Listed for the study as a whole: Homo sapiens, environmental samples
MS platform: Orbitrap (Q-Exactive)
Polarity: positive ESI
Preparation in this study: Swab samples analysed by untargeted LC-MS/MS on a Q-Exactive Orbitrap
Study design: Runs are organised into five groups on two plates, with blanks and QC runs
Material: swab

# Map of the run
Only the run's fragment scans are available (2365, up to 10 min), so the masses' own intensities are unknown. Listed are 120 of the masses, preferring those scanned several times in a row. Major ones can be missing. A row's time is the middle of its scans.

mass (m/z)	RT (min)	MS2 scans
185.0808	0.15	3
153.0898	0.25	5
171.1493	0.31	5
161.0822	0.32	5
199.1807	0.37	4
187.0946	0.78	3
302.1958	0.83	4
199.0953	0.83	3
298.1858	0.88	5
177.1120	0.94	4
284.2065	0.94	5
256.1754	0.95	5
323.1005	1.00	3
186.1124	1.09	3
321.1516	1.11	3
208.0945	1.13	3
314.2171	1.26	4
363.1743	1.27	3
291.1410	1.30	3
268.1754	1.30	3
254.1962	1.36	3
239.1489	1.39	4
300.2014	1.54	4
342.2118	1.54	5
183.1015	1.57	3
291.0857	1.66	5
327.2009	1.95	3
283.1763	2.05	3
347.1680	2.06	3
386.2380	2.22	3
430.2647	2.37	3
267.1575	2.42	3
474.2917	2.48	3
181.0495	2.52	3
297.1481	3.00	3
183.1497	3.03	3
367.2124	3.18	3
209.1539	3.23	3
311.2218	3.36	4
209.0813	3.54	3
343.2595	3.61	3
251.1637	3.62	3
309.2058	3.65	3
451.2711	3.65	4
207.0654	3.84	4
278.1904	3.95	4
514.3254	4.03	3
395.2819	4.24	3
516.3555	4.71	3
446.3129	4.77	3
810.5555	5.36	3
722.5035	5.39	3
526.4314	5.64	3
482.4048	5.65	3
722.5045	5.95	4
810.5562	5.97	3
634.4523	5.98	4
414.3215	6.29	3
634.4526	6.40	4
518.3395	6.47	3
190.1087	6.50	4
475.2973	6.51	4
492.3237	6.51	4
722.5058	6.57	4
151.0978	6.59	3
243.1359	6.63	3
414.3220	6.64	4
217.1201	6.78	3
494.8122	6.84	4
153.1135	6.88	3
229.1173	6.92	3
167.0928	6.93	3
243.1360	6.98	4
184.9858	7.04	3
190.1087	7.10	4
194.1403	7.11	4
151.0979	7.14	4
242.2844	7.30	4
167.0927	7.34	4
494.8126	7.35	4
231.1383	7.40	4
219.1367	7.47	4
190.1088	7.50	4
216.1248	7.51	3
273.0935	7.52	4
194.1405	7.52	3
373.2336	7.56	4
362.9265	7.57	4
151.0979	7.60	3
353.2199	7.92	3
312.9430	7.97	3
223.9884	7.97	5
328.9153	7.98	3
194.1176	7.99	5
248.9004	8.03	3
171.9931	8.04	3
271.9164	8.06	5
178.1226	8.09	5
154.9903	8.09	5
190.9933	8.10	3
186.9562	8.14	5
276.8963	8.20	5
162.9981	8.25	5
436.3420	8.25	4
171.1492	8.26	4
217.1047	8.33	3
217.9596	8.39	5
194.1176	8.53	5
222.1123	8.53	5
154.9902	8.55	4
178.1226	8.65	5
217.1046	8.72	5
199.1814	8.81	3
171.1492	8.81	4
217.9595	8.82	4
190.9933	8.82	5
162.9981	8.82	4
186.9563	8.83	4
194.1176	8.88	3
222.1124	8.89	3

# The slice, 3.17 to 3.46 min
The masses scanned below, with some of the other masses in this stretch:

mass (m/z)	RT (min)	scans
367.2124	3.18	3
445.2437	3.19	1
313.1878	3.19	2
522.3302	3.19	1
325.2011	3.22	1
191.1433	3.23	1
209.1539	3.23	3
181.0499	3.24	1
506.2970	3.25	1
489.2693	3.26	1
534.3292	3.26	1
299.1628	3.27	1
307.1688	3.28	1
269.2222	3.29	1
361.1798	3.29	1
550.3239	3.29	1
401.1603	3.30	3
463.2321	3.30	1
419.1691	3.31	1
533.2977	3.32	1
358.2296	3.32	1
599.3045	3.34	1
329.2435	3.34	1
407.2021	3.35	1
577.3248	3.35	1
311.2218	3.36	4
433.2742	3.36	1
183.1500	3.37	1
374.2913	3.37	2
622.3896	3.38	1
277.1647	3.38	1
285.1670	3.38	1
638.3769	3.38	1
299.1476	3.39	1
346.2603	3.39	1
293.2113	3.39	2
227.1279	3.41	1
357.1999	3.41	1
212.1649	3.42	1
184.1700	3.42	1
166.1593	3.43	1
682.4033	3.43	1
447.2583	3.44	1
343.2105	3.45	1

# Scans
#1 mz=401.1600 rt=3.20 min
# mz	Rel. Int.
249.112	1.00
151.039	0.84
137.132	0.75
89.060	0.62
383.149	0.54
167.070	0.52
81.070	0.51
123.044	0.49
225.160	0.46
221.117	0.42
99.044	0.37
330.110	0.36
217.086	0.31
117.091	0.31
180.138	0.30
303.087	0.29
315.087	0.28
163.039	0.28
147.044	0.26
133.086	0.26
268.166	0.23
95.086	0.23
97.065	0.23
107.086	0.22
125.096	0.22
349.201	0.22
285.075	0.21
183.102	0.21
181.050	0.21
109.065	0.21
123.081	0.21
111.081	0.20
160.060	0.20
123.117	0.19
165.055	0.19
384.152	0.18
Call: Losses from the precursor: H2O to 383.149. Ion formula probably C22H25O7+. Confidence 0.61.

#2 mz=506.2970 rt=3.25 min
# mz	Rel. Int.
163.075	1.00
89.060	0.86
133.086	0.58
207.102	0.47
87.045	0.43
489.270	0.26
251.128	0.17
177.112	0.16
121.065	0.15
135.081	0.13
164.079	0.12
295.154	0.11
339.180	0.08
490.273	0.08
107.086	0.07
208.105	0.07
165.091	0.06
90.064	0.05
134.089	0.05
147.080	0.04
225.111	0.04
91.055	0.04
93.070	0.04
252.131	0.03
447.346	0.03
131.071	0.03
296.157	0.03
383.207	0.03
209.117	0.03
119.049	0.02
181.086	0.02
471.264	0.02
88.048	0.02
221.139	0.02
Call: Losses from the precursor: NH3 to 489.270. [M+NH4]+ of C24H40O10; a weak lead is CC(=O)c1ccc(OCCOCCOCCOCCOCCOCCOCCOCCO)cc1 or something close to it. Confidence 0.51.
Candidates for C24H40O10 [M+NH4]+, with the chance of each: CC(=O)c1ccc(OCCOCCOCCOCCOCCOCCOCCOCCO)cc1: 31%; not listed: 69%

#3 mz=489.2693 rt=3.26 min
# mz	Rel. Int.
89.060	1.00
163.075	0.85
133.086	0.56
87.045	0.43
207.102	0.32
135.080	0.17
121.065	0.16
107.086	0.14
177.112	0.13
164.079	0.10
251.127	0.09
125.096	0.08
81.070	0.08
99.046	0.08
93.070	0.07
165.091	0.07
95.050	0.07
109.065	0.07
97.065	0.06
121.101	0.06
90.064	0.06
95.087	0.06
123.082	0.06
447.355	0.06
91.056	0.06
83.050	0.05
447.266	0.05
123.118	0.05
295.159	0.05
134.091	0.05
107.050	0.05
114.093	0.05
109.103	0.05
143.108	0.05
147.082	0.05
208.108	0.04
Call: Comes out with scan 2, and the two masses fit one molecule, C24H40O10, as [M+NH4]+ there and [M+H]+ here. So this ion is probably C24H41O10+.
Candidates for C24H40O10 [M+H]+, with the chance of each: O=CCc1cccc(OCCOCCOCCOCCOCCOCCOCCOCCO)c1: 14%; CC(=O)c1ccc(OCCOCCOCCOCCOCCOCCOCCOCCO)cc1: 5%; not listed: 81%

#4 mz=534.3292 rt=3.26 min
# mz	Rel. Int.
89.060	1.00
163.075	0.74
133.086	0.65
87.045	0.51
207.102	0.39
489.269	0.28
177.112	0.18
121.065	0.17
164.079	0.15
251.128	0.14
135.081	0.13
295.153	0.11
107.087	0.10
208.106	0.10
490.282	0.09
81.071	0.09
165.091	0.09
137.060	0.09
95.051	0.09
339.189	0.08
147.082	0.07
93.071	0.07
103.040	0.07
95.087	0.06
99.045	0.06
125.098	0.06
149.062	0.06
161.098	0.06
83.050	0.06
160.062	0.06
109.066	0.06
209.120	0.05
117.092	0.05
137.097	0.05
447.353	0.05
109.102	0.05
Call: By mass alone: 135.081 C9H11O+, 121.065 C8H9O+, 89.060 C4H9O2+, 87.045 C4H7O2+, 81.071 C6H9+. Formula: undetermined. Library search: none.

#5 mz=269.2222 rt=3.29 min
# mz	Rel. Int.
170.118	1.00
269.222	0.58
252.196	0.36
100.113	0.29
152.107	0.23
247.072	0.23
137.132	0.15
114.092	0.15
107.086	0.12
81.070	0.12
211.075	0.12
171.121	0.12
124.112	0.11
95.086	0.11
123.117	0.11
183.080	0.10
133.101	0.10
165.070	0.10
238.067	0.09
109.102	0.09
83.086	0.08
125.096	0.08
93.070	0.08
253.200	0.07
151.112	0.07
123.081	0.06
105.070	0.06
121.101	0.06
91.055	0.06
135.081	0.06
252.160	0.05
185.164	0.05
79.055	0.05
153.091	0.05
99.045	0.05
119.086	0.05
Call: Losses from the precursor: NH3 to 252.196. Ion formula probably C15H29N2O2+. Confidence 0.79.

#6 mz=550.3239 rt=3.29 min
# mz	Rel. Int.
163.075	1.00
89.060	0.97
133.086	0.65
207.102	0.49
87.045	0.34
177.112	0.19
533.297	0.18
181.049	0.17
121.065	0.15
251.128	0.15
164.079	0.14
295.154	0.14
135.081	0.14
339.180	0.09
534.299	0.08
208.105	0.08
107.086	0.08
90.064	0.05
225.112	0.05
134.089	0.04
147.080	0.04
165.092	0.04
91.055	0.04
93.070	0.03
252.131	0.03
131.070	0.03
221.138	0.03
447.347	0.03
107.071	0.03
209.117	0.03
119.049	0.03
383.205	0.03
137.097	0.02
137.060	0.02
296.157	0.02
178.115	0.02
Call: Losses from the precursor: NH3 to 533.297. By mass alone: 135.081 C9H11O+, 121.065 C8H9O+, 107.086 C8H11+, 89.060 C4H9O2+, 87.045 C4H7O2+. Formula: undetermined. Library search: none.

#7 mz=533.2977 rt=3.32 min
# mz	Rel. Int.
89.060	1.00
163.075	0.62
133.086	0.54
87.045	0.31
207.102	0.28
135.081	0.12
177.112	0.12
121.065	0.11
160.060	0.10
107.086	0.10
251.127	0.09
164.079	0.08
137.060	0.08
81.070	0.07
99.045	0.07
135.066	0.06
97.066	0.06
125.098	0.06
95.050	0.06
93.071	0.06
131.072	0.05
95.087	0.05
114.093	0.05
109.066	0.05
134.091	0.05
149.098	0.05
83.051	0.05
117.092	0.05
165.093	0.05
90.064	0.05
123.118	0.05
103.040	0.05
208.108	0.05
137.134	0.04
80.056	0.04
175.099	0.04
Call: By mass alone: 135.081 C9H11O+, 121.065 C8H9O+, 107.086 C8H11+, 89.060 C4H9O2+, 87.045 C4H7O2+. Formula: undetermined. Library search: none.

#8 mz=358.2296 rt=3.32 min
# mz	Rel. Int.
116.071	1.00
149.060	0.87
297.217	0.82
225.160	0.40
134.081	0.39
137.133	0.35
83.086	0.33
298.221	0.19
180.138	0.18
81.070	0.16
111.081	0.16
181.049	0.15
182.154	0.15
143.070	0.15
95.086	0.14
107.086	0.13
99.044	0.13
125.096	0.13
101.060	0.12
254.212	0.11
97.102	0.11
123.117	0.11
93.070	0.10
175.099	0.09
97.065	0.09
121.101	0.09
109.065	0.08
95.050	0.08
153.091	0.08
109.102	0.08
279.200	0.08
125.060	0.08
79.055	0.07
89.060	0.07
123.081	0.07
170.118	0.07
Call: By mass alone: 137.133 C10H17+, 134.081 C5H12NO3+, 116.071 C5H10NO2+, 83.086 C6H11+, 81.070 C6H9+. Formula: undetermined. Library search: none.

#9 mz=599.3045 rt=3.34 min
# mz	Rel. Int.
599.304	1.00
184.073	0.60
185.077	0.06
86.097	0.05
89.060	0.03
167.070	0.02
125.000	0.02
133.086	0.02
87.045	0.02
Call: By mass alone: 89.060 C4H9O2+, 86.097 C5H12N+. Formula: undetermined. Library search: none.

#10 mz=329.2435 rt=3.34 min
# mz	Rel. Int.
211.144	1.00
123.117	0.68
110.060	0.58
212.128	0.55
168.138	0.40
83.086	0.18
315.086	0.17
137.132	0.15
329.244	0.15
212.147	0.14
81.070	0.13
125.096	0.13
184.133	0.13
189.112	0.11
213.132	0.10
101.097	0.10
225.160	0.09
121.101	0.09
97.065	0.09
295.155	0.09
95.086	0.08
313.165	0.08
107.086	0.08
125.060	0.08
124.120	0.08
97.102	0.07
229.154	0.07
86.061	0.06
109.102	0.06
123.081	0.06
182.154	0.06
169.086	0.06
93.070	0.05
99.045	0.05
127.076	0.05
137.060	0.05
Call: Best formula C17H32N2O4 as [M+H]+; not identified further.

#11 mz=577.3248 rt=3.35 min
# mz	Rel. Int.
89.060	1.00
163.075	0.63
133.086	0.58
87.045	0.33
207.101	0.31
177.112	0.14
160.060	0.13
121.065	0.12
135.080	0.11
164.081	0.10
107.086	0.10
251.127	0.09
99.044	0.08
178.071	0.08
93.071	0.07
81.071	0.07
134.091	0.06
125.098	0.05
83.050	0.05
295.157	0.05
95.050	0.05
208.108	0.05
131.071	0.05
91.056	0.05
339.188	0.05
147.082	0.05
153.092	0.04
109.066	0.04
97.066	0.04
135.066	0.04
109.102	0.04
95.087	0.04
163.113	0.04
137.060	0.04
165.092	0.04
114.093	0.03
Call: By mass alone: 135.080 C9H11O+, 121.065 C8H9O+, 107.086 C8H11+, 89.060 C4H9O2+, 87.045 C4H7O2+. Formula: undetermined. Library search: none.

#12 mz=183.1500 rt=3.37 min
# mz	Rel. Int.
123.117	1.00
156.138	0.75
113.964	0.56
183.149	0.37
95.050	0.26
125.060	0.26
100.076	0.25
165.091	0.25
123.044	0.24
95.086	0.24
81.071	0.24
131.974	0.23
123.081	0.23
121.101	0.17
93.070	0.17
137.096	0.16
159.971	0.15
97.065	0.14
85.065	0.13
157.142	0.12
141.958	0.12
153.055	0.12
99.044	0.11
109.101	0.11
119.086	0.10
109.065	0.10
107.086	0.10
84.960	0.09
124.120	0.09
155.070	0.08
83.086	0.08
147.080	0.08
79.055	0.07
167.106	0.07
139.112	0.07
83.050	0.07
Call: Losses from the precursor: HCN to 156.138. Ion formula probably C10H19N2O+. A better scan would help confirm this. Confidence 0.68.

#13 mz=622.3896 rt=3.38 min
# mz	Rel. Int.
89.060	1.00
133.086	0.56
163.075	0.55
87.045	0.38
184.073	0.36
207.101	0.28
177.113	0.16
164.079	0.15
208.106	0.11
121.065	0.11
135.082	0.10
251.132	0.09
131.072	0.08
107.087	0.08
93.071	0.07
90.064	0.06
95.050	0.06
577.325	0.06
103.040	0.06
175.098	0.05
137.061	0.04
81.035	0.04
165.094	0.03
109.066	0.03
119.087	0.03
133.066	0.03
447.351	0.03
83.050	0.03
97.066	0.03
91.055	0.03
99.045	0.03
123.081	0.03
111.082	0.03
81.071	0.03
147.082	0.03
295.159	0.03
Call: By mass alone: 121.065 C8H9O+, 89.060 C4H9O2+, 87.045 C4H7O2+. Formula: undetermined. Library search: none.

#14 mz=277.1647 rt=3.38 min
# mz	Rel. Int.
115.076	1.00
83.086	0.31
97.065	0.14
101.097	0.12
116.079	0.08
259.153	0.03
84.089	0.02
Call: Likely formula C13H24O6 ([M+H]+, ion C13H25O6+). Confidence 0.88.

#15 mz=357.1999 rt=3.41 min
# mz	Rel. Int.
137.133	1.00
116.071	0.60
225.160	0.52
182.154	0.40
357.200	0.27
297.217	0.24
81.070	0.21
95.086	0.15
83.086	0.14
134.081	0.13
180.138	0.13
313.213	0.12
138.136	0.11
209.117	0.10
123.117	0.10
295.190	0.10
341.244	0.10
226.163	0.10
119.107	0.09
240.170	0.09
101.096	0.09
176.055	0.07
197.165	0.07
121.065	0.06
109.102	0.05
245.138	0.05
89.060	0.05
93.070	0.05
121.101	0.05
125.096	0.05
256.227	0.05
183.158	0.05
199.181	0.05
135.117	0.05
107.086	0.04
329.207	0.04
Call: By mass alone: 137.133 C10H17+, 116.071 C5H10NO2+, 95.086 C7H11+, 83.086 C6H11+, 81.070 C6H9+. Formula: undetermined. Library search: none.

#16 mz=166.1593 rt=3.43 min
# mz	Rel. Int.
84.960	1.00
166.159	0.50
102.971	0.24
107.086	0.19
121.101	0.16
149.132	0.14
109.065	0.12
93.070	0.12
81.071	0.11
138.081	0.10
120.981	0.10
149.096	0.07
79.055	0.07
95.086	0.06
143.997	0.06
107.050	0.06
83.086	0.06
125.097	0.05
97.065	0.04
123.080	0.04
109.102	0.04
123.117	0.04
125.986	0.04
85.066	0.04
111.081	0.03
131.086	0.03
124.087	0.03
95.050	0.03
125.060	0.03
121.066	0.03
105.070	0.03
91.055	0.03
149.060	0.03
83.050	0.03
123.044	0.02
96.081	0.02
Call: Losses from the precursor: NH3 to 149.132, C2H7N to 121.101, C3H9N to 107.086. Ion formula probably C11H20N+. May be an in-source fragment. Much of the strong signal is not assigned to this ion.

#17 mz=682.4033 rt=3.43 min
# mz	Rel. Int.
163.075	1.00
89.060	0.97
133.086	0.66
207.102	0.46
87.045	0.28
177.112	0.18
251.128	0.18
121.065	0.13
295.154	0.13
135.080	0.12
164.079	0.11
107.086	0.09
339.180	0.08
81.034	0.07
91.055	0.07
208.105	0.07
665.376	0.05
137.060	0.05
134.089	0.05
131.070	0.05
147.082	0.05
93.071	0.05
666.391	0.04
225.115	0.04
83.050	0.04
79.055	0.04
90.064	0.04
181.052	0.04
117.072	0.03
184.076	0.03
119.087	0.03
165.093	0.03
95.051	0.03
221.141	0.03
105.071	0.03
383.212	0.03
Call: Likely formula C32H56O14 ([M+NH4]+, ion C32H60NO14+). Confidence 0.92.

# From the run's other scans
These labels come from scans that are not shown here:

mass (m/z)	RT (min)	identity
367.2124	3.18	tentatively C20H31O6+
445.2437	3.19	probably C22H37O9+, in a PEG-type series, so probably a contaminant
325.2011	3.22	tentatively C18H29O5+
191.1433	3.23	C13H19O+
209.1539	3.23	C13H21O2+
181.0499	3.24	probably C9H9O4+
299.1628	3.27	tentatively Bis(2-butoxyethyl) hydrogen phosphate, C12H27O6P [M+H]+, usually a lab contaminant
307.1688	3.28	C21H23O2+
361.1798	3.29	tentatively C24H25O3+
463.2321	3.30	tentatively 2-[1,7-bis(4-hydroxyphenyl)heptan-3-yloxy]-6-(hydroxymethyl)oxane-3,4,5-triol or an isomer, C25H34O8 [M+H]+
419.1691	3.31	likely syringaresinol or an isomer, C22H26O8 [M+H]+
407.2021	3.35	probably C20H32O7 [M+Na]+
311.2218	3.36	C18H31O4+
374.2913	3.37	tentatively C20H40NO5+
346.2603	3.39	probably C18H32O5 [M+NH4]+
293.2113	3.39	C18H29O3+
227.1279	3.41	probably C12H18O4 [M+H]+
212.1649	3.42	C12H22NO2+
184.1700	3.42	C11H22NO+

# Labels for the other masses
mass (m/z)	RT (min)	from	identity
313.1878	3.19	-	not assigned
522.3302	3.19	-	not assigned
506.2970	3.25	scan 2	tentatively CC(=O)c1ccc(OCCOCCOCCOCCOCCOCCOCCOCCO)cc1 or an isomer, C24H40O10 [M+NH4]+, usually a lab contaminant
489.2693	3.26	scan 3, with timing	probably [M+H]+ of the molecule that gives 506.2970 (tentatively CC(=O)c1ccc(OCCOCCOCCOCCOCCOCCOCCOCCO)cc1 or an isomer), usually a lab contaminant
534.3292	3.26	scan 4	not assigned
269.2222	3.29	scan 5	tentatively C15H29N2O2+
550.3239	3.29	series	probably an ethoxylated polymer, in a series with steps of C2H4O
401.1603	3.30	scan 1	tentatively C22H25O7+
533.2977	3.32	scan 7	not assigned
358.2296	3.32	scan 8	not assigned
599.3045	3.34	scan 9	not assigned
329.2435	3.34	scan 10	probably C17H32N2O4 [M+H]+
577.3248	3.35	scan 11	not assigned
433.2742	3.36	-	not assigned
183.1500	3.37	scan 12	tentatively C10H19N2O+
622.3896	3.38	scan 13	not assigned
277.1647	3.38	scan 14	probably C13H24O6 [M+H]+
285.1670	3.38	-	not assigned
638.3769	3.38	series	probably an ethoxylated polymer, in a series with steps of C2H4O
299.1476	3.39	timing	probably [M+Na]+ of the molecule that gives 277.1647 (C13H24O6)
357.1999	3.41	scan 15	not assigned
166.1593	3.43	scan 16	tentatively C11H20N+ (the spectrum may be mixed)
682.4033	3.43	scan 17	probably C32H56O14 [M+NH4]+, in a PEG-type series, so probably a contaminant
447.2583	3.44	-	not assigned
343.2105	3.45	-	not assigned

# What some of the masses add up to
- At 3.25 min, 2 masses probably come from one molecule, tentatively CC(=O)c1ccc(OCCOCCOCCOCCOCCOCCOCCOCCO)cc1 or an isomer (C24H40O10), usually a lab contaminant: 506.2970 [M+NH4]+ and 489.2693 [M+H]+.
- At 3.38 min, 2 masses probably come from one molecule, C13H24O6: 277.1647 [M+H]+ and 299.1476 [M+Na]+.